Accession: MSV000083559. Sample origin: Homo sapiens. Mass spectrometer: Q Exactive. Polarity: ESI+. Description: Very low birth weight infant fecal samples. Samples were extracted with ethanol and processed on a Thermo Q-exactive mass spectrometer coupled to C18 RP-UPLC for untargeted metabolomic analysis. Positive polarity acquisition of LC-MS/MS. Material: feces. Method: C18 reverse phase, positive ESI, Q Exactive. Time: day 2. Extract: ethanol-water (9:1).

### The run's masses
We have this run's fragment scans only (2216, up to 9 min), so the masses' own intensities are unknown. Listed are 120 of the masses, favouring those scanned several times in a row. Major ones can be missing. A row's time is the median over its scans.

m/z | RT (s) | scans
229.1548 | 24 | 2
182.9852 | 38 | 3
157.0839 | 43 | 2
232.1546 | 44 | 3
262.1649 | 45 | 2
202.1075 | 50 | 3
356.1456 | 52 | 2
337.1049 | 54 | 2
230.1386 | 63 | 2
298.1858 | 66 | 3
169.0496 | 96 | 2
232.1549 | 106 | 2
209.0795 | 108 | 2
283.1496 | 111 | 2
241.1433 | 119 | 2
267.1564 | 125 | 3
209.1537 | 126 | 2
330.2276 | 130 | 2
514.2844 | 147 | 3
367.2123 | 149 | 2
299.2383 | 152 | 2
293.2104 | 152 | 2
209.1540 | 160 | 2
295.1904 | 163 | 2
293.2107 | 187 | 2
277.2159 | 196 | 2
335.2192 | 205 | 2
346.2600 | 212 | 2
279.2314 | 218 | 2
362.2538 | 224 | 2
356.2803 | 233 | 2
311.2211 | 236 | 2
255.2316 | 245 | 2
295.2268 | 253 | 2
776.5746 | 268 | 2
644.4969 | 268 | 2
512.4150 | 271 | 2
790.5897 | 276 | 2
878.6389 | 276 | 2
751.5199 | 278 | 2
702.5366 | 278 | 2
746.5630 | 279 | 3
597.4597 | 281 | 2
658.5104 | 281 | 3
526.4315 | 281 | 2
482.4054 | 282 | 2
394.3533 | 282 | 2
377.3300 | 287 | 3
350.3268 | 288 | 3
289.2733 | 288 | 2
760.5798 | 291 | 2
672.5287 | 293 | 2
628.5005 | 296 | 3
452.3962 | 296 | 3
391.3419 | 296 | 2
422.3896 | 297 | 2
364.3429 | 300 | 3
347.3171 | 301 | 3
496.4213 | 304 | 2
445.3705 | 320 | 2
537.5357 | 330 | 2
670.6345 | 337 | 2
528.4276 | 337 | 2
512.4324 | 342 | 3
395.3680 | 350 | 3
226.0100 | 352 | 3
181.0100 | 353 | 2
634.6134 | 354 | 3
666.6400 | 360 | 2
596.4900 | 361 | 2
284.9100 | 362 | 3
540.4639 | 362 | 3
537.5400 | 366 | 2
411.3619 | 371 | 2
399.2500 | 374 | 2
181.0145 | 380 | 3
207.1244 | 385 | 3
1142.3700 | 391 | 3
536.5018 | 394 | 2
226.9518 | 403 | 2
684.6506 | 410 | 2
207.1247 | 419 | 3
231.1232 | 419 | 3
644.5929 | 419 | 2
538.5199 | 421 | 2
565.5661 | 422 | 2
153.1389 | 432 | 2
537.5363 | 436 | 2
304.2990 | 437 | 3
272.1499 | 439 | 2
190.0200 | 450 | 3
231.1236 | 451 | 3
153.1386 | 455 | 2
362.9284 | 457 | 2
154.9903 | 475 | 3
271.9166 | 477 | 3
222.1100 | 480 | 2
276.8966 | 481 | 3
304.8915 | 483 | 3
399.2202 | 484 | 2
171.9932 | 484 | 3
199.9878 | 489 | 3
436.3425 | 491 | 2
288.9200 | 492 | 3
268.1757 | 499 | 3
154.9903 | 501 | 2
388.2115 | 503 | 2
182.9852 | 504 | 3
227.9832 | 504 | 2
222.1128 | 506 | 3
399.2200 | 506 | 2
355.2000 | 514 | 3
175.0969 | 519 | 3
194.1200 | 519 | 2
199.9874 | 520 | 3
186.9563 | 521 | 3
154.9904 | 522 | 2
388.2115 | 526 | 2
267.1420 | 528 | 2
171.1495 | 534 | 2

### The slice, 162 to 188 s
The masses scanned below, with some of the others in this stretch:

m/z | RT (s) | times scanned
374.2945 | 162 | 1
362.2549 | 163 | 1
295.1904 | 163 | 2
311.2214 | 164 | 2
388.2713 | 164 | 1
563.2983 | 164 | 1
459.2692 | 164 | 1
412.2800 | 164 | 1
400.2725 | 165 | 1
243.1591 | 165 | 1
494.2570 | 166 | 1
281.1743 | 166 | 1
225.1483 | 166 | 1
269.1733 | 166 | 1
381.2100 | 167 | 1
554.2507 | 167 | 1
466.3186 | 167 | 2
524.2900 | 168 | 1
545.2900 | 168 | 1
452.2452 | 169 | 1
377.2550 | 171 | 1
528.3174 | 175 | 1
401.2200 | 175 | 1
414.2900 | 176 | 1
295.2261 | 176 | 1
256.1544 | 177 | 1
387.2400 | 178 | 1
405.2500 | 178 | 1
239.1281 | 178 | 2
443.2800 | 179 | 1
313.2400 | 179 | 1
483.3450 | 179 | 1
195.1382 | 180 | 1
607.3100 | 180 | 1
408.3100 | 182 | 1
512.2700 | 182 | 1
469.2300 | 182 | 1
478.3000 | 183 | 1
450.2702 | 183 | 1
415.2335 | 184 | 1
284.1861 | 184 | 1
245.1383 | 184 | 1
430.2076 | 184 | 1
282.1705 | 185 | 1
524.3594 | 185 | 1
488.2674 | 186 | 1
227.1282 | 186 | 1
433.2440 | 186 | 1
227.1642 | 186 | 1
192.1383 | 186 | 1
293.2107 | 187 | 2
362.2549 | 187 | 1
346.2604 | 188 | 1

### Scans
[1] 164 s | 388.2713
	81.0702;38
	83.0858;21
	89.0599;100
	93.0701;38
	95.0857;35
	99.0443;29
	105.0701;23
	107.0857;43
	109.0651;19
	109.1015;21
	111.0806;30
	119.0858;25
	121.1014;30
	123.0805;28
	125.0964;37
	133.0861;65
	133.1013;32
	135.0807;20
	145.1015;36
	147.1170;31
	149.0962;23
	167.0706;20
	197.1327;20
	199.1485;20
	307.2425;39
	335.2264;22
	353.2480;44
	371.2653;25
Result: Small ions: 147.1170 C11H15+, 145.1015 C11H13+, 133.1013 C10H13+, 125.0964 C8H13O+, 121.1014 C9H13+, 119.0858 C9H11+, 109.1015 C8H13+, 109.0651 C7H9O+, 107.0857 C8H11+, 105.0701 C8H9+, 95.0857 C7H11+, 93.0701 C7H9+, 89.0599 C4H9O2+, 83.0858 C6H11+, 81.0702 C6H9+.

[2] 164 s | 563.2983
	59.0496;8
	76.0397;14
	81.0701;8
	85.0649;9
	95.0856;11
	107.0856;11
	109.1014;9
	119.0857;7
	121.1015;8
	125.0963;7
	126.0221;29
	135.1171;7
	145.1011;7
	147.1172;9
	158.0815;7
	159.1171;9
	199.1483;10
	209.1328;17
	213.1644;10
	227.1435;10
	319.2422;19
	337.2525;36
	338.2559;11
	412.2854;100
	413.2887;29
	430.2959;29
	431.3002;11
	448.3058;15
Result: Ion formula probably C26H47N2O9S+. Likely class: Steroids and steroid derivatives.
Assigned peaks:
59.0496 C3H7O+
76.0397 C2H6NO2+
81.0701 C6H9+
85.0649 C5H9O+
95.0856 C7H11+
107.0856 C8H11+
109.1014 C8H13+
119.0857 C9H11+
121.1015 C9H13+
125.0963 C8H13O+
126.0221 C2H8NO3S+
135.1171 C10H15+
145.1011 C11H13+
147.1172 C11H15+
158.0815 C7H12NO3+
159.1171 C12H15+
199.1483 C15H19+
213.1644 C16H21+
227.1435 C16H19O+

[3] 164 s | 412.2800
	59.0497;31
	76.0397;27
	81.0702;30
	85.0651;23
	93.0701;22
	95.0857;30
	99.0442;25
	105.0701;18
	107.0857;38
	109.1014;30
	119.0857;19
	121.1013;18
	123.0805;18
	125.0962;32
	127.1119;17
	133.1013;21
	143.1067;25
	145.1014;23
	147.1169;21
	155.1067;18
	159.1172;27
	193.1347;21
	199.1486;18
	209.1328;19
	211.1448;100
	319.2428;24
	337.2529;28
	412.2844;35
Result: Candidate ion formulas, none certain: C21H38N3O5+ 0.35. Small ions: 159.1172 C12H15+, 147.1169 C11H15+, 145.1014 C11H13+, 133.1013 C10H13+, 121.1013 C9H13+, 119.0857 C9H11+, 109.1014 C8H13+, 107.0857 C8H11+, 105.0701 C8H9+, 95.0857 C7H11+, 93.0701 C7H9+, 85.0651 C5H9O+, 81.0702 C6H9+, 76.0397 C2H6NO2+, 59.0497 C3H7O+.

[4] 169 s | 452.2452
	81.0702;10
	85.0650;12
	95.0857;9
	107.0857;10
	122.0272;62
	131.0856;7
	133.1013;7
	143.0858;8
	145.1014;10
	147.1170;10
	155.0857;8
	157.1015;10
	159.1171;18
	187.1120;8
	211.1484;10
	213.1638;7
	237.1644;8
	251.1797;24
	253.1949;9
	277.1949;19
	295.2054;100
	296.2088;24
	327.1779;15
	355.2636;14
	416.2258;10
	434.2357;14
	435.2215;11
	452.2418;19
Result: Ion C24H38NO5S+, likely [M+H]+ of C24H37NO5S; structure open. Likely class: Steroids and steroid derivatives.
Assigned peaks:
81.0702 C6H9+
85.0650 C5H9O+
95.0857 C7H11+
107.0857 C8H11+
122.0272 C3H8NO2S+
131.0856 C10H11+
133.1013 C10H13+
143.0858 C11H11+
145.1014 C11H13+
147.1170 C11H15+
155.0857 C12H11+
157.1015 C12H13+
159.1171 C12H15+
187.1120 C13H15O+
211.1484 C16H19+
213.1638 C16H21+
237.1644 C18H21+
251.1797 C19H23+
253.1949 C19H25+
277.1949 C21H25+
295.2054 C21H27O+
327.1779 C21H27OS+
355.2636 C24H35O2+ (loss of H3NO3S)
416.2258 C24H34NO3S+ (loss of 2 H2O)
434.2357 C24H36NO4S+ (loss of H2O)
435.2215 C24H35O5S+ (loss of NH3)
452.2418 C24H38NO5S+ precursor

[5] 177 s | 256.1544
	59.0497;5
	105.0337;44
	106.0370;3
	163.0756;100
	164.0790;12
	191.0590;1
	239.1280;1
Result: Ion C13H22NO4+, likely [M+NH4]+ of C13H18O4; structure open. Likely class: Benzene and substituted derivatives.
Assigned peaks:
59.0497 C3H7O+
105.0337 C7H5O+
163.0756 C10H11O2+
Candidates for C13H18O4 [M+NH4]+, with the chance of each:
1-(1-hydroxypropan-2-yloxy)propan-2-yl benzoate, CC(CO)OCC(C)OC(=O)c1ccccc1: 13%
1-(2-hydroxypropoxy)propan-2-yl benzoate, CC(O)COCC(C)OC(=O)c1ccccc1: 10%
2-(2-hydroxypropoxy)propyl benzoate, CC(O)COC(C)COC(=O)c1ccccc1: 8%
2-(1-hydroxypropan-2-yloxy)propyl benzoate, CC(CO)OC(C)COC(=O)c1ccccc1: 5%
other: 64%

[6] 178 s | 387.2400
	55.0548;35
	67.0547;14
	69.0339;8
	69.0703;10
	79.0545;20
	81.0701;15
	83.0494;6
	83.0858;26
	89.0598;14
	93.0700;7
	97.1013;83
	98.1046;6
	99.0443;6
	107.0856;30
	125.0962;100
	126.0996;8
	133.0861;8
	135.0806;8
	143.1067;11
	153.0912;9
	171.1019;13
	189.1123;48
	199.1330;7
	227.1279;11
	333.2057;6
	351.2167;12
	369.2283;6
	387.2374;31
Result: Composition C20H35O7+; not identified further.
Assigned peaks:
55.0548 C4H7+
67.0547 C5H7+
69.0339 C4H5O+
69.0703 C5H9+
79.0545 C6H7+
81.0701 C6H9+
83.0494 C5H7O+
83.0858 C6H11+
89.0598 C4H9O2+
93.0700 C7H9+
97.1013 C7H13+
99.0443 C5H7O2+
107.0856 C8H11+
125.0962 C8H13O+
133.0861 C6H13O3+
135.0806 C9H11O+
143.1067 C8H15O2+
153.0912 C9H13O2+
171.1019 C9H15O3+
189.1123 C9H17O4+
199.1330 C11H19O3+
227.1279 C12H19O4+
333.2057 C20H29O4+ (loss of 3 H2O)
351.2167 C20H31O5+ (loss of 2 H2O)
369.2283 C20H33O6+ (loss of H2O)
387.2374 C20H35O7+ precursor

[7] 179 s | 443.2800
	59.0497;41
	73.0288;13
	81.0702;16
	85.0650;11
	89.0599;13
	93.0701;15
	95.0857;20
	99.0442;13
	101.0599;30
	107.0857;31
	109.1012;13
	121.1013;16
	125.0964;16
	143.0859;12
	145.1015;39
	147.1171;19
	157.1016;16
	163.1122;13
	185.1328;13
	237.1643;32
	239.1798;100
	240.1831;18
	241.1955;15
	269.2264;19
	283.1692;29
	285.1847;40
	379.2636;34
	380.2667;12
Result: Ion formula probably C27H39O5+.
Assigned peaks:
59.0497 C3H7O+
73.0288 C3H5O2+
81.0702 C6H9+
85.0650 C5H9O+
93.0701 C7H9+
95.0857 C7H11+
99.0442 C5H7O2+
101.0599 C5H9O2+
107.0857 C8H11+
109.1012 C8H13+
121.1013 C9H13+
125.0964 C8H13O+
143.0859 C11H11+
145.1015 C11H13+
147.1171 C11H15+
157.1016 C12H13+
163.1122 C11H15O+
185.1328 C14H17+
237.1643 C18H21+
239.1798 C18H23+
241.1955 C18H25+
269.2264 C20H29+
283.1692 C19H23O2+
285.1847 C19H25O2+
379.2636 C26H35O2+ (loss of CH2O2 + H2O)

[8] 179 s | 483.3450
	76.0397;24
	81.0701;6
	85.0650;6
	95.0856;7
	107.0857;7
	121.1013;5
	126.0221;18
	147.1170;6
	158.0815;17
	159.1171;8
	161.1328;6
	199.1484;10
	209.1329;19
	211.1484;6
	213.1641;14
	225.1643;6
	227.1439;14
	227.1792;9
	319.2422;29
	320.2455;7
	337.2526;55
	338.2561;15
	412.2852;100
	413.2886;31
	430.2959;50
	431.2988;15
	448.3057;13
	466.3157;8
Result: C26H43NO6, [M+NH4]+: glycocholic acid or an isomer (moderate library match). CC(CCC(=O)NCC(=O)O)C1CCC2C3C(O)CC4CC(O)CCC4(C)C3CC(O)C12C. Belongs to Lipids and lipid-like molecules / Steroids and steroid derivatives.
Assigned peaks:
76.0397 C2H6NO2+
81.0701 C6H9+
85.0650 C5H9O+
95.0856 C7H11+
107.0857 C8H11+
121.1013 C9H13+
147.1170 C11H15+
158.0815 C7H12NO3+
159.1171 C12H15+
161.1328 C12H17+
199.1484 C15H19+
209.1329 C16H17+
211.1484 C16H19+
213.1641 C16H21+
225.1643 C17H21+
227.1439 C16H19O+
227.1792 C17H23+
319.2422 C24H31+
337.2526 C24H33O+
412.2852 C26H38NO3+
430.2959 C26H40NO4+ (loss of 2 H2O + NH3)

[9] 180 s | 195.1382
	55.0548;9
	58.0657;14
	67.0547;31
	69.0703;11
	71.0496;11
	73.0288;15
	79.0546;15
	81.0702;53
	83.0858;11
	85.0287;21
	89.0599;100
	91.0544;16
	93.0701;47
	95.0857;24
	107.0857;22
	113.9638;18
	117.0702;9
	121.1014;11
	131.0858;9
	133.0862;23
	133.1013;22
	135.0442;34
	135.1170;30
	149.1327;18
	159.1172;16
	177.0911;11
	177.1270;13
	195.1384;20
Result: Composition C12H19O2+; not identified further.
Assigned peaks:
55.0548 C4H7+
67.0547 C5H7+
69.0703 C5H9+
71.0496 C4H7O+
73.0288 C3H5O2+
79.0546 C6H7+
81.0702 C6H9+
83.0858 C6H11+
85.0287 C4H5O2+
91.0544 C7H7+
93.0701 C7H9+
95.0857 C7H11+
107.0857 C8H11+ (loss of C4H8O2)
117.0702 C9H9+
121.1014 C9H13+ (loss of C3H6O2)
131.0858 C10H11+
133.1013 C10H13+ (loss of C2H6O2)
135.1170 C10H15+ (loss of C2H4O2)
149.1327 C11H17+ (loss of CH2O2)
159.1172 C12H15+ (loss of 2 H2O)
177.1270 C12H17O+ (loss of H2O)
195.1384 C12H19O2+ precursor

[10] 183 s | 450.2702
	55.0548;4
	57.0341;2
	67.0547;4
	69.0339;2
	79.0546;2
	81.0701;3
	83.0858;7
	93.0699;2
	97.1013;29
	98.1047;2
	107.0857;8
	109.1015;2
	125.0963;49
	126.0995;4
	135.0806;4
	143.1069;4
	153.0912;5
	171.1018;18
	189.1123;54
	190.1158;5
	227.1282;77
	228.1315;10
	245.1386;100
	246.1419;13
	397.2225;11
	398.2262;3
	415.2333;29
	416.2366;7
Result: Ion formula probably C21H40NO9+.
Assigned peaks:
55.0548 C4H7+
67.0547 C5H7+
83.0858 C6H11+
97.1013 C7H13+
107.0857 C8H11+
125.0963 C8H13O+
135.0806 C9H11O+
153.0912 C9H13O2+
171.1018 C9H15O3+
189.1123 C9H17O4+
227.1282 C12H19O4+
245.1386 C12H21O5+
397.2225 C21H33O7+ (loss of 2 H2O + NH3)
415.2333 C21H35O8+ (loss of H2O + NH3)

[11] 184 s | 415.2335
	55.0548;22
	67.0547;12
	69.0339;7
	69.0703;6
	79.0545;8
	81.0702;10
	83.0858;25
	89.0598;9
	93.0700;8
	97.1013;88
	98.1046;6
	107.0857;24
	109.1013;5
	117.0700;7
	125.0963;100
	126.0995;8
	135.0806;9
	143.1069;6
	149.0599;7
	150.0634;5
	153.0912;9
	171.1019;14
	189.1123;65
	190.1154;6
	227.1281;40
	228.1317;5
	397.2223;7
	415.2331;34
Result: Composition C21H35O8+; not identified further.
Assigned peaks:
55.0548 C4H7+
67.0547 C5H7+
69.0339 C4H5O+
69.0703 C5H9+
79.0545 C6H7+
81.0702 C6H9+
83.0858 C6H11+
89.0598 C4H9O2+
93.0700 C7H9+
97.1013 C7H13+
107.0857 C8H11+
109.1013 C8H13+
117.0700 C9H9+
125.0963 C8H13O+
135.0806 C9H11O+
143.1069 C8H15O2+
149.0599 C9H9O2+
153.0912 C9H13O2+
171.1019 C9H15O3+
189.1123 C9H17O4+
227.1281 C12H19O4+
397.2223 C21H33O7+ (loss of H2O)
415.2331 C21H35O8+ precursor

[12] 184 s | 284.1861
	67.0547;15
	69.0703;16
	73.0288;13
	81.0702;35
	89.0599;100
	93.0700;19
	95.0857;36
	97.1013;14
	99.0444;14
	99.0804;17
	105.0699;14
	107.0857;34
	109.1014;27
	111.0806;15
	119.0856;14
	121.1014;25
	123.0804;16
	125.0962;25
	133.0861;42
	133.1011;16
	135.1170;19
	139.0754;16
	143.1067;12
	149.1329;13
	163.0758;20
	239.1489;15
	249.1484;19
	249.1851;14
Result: Ion C15H26NO4+, likely [M+NH4]+ of C15H22O4; structure open.
Assigned peaks:
67.0547 C5H7+
69.0703 C5H9+
73.0288 C3H5O2+
81.0702 C6H9+
93.0700 C7H9+
95.0857 C7H11+
97.1013 C7H13+
99.0444 C5H7O2+
99.0804 C6H11O+
105.0699 C8H9+
107.0857 C8H11+
109.1014 C8H13+
111.0806 C7H11O+
119.0856 C9H11+
121.1014 C9H13+
123.0804 C8H11O+
125.0962 C8H13O+
133.1011 C10H13+
135.1170 C10H15+
139.0754 C8H11O2+
143.1067 C8H15O2+
149.1329 C11H17+
249.1484 C15H21O3+ (loss of H2O + NH3)

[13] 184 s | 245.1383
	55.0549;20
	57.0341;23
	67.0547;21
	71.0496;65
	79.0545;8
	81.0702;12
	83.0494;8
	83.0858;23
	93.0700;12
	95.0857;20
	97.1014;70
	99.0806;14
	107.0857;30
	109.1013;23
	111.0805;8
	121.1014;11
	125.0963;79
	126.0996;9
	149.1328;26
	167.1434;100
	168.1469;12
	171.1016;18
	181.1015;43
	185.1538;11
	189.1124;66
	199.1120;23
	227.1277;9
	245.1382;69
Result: Composition C12H21O5+; not identified further.
Assigned peaks:
55.0549 C4H7+
57.0341 C3H5O+
67.0547 C5H7+
71.0496 C4H7O+
79.0545 C6H7+
81.0702 C6H9+
83.0494 C5H7O+
83.0858 C6H11+
93.0700 C7H9+
95.0857 C7H11+
97.1014 C7H13+
99.0806 C6H11O+
107.0857 C8H11+
109.1013 C8H13+
111.0805 C7H11O+
121.1014 C9H13+
125.0963 C8H13O+
149.1328 C11H17+ (loss of CH4O5)
167.1434 C11H19O+ (loss of CH2O4)
171.1016 C9H15O3+ (loss of C3H6O2)
189.1124 C9H17O4+ (loss of C3H4O)
227.1277 C12H19O4+ (loss of H2O)
245.1382 C12H21O5+ precursor

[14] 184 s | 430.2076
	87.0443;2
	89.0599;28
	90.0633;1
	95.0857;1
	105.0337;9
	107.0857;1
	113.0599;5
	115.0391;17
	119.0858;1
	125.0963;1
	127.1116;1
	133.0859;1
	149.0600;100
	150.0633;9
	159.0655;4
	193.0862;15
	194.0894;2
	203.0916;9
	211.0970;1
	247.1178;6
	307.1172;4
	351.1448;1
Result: Ion C20H32NO9+, likely [M+NH4]+ of C20H28O9; structure open. Likely class: Benzene and substituted derivatives.
Assigned peaks:
89.0599 C4H9O2+
105.0337 C7H5O+
113.0599 C6H9O2+
115.0391 C5H7O3+
149.0600 C9H9O2+
159.0655 C7H11O4+
193.0862 C11H13O3+
203.0916 C9H15O5+
247.1178 C11H19O6+
Candidates for C20H28O9 [M+NH4]+, with the chance of each:
O=C(CCCC(=O)OCCOCCOC(=O)c1ccccc1)OCCOCCO (in silico): 12%
other: 88%

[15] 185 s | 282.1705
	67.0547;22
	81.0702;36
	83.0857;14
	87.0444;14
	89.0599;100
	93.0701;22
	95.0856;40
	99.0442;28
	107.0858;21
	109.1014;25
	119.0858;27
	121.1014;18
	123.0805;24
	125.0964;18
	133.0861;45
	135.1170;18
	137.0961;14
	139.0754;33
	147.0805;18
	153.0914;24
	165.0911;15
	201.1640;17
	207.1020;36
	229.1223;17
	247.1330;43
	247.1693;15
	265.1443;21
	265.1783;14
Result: Composition C15H24NO4+; not identified further.
Assigned peaks:
67.0547 C5H7+
81.0702 C6H9+
83.0857 C6H11+
87.0444 C4H7O2+
93.0701 C7H9+
95.0856 C7H11+
99.0442 C5H7O2+
107.0858 C8H11+
109.1014 C8H13+
119.0858 C9H11+
121.1014 C9H13+
123.0805 C8H11O+
125.0964 C8H13O+
135.1170 C10H15+
137.0961 C9H13O+
139.0754 C8H11O2+
147.0805 C10H11O+
153.0914 C9H13O2+
165.0911 C10H13O2+
207.1020 C12H15O3+ (loss of C3H9NO)
229.1223 C15H17O2+ (loss of 2 H2O + NH3)
247.1330 C15H19O3+ (loss of H2O + NH3)
265.1443 C15H21O4+ (loss of NH3)

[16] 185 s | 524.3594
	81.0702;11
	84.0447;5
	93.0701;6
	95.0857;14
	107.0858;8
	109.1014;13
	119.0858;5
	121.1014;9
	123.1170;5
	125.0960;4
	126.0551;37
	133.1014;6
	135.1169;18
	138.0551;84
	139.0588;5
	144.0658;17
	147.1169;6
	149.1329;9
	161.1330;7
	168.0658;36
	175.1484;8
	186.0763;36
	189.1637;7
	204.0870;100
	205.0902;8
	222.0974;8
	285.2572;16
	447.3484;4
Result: Ion C29H50NO7+, likely [M+H]+ of C29H49NO7; structure open.
Assigned peaks:
81.0702 C6H9+
84.0447 C4H6NO+
93.0701 C7H9+
95.0857 C7H11+
107.0858 C8H11+
109.1014 C8H13+
119.0858 C9H11+
121.1014 C9H13+
123.1170 C9H15+
125.0960 C8H13O+
126.0551 C6H8NO2+
133.1014 C10H13+
135.1169 C10H15+
138.0551 C7H8NO2+
144.0658 C6H10NO3+
147.1169 C11H15+
149.1329 C11H17+
161.1330 C12H17+
168.0658 C8H10NO3+
175.1484 C13H19+
186.0763 C8H12NO4+
189.1637 C14H21+
204.0870 C8H14NO5+
222.0974 C8H16NO6+
285.2572 C21H33+
Candidates for C29H49NO7 [M+H]+, with the chance of each:
CC(=O)NC1C(OC(C)C2CCC3C4CCC5CC(O)CCC5(C)C4CCC23C)OC(CO)C(O)C1O (in silico): 8%
CC(=O)NC1C(OC2CCC3(C)C(CCC4C3CCC3(C)C(C(C)O)CCC43)C2)OC(CO)C(O)C1O (in silico): 8%
other: 84%

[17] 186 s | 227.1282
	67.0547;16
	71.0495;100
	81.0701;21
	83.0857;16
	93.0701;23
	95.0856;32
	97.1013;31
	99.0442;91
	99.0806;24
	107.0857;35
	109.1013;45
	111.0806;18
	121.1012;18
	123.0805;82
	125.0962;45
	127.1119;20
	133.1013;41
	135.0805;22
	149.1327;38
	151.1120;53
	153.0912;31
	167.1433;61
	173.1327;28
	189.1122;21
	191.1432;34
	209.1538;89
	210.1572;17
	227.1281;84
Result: Composition C12H19O4+; not identified further. Possibly formed in the source.
Assigned peaks:
67.0547 C5H7+
71.0495 C4H7O+
81.0701 C6H9+
83.0857 C6H11+
93.0701 C7H9+
95.0856 C7H11+
97.1013 C7H13+
99.0442 C5H7O2+
99.0806 C6H11O+
107.0857 C8H11+
109.1013 C8H13+
111.0806 C7H11O+
121.1012 C9H13+
123.0805 C8H11O+
125.0962 C8H13O+
127.1119 C8H15O+
133.1013 C10H13+ (loss of C2H6O4)
135.0805 C9H11O+ (loss of C3H8O3)
149.1327 C11H17+ (loss of CH2O4)
151.1120 C10H15O+ (loss of C2H4O3)
153.0912 C9H13O2+ (loss of C3H6O2)
189.1122 C9H17O4+ (loss of C3H2)
227.1281 C12H19O4+ precursor

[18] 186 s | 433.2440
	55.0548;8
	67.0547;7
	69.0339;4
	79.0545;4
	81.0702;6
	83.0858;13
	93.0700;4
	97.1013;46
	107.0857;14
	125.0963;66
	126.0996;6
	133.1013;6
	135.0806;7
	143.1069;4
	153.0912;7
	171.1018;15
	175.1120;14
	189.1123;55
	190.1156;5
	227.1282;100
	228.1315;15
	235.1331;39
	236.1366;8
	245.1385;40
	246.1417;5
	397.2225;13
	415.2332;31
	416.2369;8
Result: Ion formula probably C21H37O9+.
Assigned peaks:
55.0548 C4H7+
67.0547 C5H7+
69.0339 C4H5O+
79.0545 C6H7+
81.0702 C6H9+
83.0858 C6H11+
93.0700 C7H9+
97.1013 C7H13+
107.0857 C8H11+
125.0963 C8H13O+
133.1013 C10H13+
135.0806 C9H11O+
143.1069 C8H15O2+
153.0912 C9H13O2+
171.1018 C9H15O3+
175.1120 C12H15O+
189.1123 C9H17O4+
227.1282 C12H19O4+
235.1331 C14H19O3+
245.1385 C12H21O5+
397.2225 C21H33O7+ (loss of 2 H2O)
415.2332 C21H35O8+ (loss of H2O)

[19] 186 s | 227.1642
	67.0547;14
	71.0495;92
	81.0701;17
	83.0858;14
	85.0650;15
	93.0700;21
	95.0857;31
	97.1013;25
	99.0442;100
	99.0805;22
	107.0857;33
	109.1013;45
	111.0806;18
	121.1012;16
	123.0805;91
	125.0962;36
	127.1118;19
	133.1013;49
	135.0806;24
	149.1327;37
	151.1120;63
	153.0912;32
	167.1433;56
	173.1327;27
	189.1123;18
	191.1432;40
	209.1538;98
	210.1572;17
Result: Ion C13H23O3+, likely [M+H]+ of C13H22O3; structure open.
Assigned peaks:
67.0547 C5H7+
71.0495 C4H7O+
81.0701 C6H9+
83.0858 C6H11+
85.0650 C5H9O+
93.0700 C7H9+
95.0857 C7H11+
97.1013 C7H13+
99.0442 C5H7O2+
99.0805 C6H11O+
107.0857 C8H11+
109.1013 C8H13+
111.0806 C7H11O+
121.1012 C9H13+
123.0805 C8H11O+
125.0962 C8H13O+
127.1118 C8H15O+
133.1013 C10H13+
149.1327 C11H17+ (loss of C2H6O3)
151.1120 C10H15O+ (loss of C3H8O2)
153.0912 C9H13O2+ (loss of C4H10O)
167.1433 C11H19O+ (loss of C2H4O2)
173.1327 C13H17+ (loss of 3 H2O)
191.1432 C13H19O+ (loss of 2 H2O)
209.1538 C13H21O2+ (loss of H2O)
Candidates for C13H22O3 [M+H]+, with the chance of each:
6,6-dimethyl-2,5,10-undecanetrione, CC(=O)CCCC(C)(C)C(=O)CCC(C)=O: 18%
other: 82%

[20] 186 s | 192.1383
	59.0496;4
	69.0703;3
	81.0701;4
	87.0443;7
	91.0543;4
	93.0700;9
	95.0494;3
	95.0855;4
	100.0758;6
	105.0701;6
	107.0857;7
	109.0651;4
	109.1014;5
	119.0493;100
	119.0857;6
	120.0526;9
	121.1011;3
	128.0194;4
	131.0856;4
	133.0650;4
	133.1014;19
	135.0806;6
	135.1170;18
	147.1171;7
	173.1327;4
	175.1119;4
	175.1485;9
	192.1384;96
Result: Composition C12H18NO+; not identified further.
Assigned peaks:
59.0496 C3H7O+
81.0701 C6H9+
91.0543 C7H7+
93.0700 C7H9+ (loss of C5H9NO)
100.0758 C5H10NO+ (loss of C7H8)
105.0701 C8H9+ (loss of C4H9NO)
107.0857 C8H11+ (loss of C4H7NO)
109.1014 C8H13+ (loss of C4H5NO)
119.0493 C8H7O+ (loss of C4H11N)
119.0857 C9H11+ (loss of C3H7NO)
131.0856 C10H11+ (loss of C2H7NO)
133.1014 C10H13+ (loss of C2H5NO)
135.0806 C9H11O+ (loss of C3H7N)
135.1170 C10H15+ (loss of C2H3NO)
147.1171 C11H15+ (loss of CH3NO)
192.1384 C12H18NO+ precursor

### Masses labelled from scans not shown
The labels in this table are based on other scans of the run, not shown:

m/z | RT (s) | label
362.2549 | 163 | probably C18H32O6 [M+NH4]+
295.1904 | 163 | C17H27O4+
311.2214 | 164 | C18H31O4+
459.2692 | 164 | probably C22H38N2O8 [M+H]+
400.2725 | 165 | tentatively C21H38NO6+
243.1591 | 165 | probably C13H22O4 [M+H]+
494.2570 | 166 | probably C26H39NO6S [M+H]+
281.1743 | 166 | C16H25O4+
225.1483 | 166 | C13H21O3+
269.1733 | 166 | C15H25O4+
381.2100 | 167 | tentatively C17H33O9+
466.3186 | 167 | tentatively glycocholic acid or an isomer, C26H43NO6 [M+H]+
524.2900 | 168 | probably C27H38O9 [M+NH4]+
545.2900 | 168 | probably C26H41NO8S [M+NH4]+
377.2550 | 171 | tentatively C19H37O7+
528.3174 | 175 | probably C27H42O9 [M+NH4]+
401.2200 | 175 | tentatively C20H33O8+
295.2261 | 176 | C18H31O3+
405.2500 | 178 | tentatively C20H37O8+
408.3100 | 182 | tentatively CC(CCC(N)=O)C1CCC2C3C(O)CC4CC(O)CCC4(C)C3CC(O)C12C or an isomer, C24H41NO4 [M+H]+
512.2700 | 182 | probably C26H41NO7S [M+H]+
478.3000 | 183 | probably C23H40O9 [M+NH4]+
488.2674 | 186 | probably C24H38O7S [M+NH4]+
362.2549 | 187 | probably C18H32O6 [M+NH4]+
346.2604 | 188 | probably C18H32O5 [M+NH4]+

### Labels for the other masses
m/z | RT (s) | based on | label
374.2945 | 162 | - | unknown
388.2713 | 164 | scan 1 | unknown
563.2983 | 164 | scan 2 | tentatively C26H47N2O9S+
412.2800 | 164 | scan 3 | unknown
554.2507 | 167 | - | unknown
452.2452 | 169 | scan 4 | probably C24H37NO5S [M+H]+
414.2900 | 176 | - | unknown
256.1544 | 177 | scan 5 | probably C13H18O4 [M+NH4]+
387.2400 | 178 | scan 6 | C20H35O7+
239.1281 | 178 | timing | probably [M+H]+ of the molecule that gives 256.1544 (C13H18O4)
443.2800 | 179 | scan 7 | tentatively C27H39O5+
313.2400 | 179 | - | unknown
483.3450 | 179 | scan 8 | tentatively glycocholic acid or an isomer, C26H43NO6 [M+NH4]+
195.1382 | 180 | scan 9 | C12H19O2+
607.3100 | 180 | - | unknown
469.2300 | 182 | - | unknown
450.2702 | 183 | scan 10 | tentatively C21H40NO9+
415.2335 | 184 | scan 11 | C21H35O8+
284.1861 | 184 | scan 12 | probably C15H22O4 [M+NH4]+
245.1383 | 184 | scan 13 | C12H21O5+
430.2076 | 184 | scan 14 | probably C20H28O9 [M+NH4]+
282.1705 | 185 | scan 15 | C15H24NO4+
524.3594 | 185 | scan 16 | probably C29H49NO7 [M+H]+
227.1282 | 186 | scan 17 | C12H19O4+
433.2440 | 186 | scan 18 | tentatively C21H37O9+
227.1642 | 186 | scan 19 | probably C13H22O3 [M+H]+
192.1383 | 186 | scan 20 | C12H18NO+
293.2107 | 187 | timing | probably [M+H-2H2O]+ of the molecule that gives 346.2604 (C18H32O5)

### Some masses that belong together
- At 177 s, 2 masses probably come from one molecule, C13H18O4: 256.1544 [M+NH4]+ and 239.1281 [M+H]+.
- At 188 s, 2 masses probably come from one molecule, C18H32O5: 346.2604 [M+NH4]+ and 293.2107 [M+H-2H2O]+.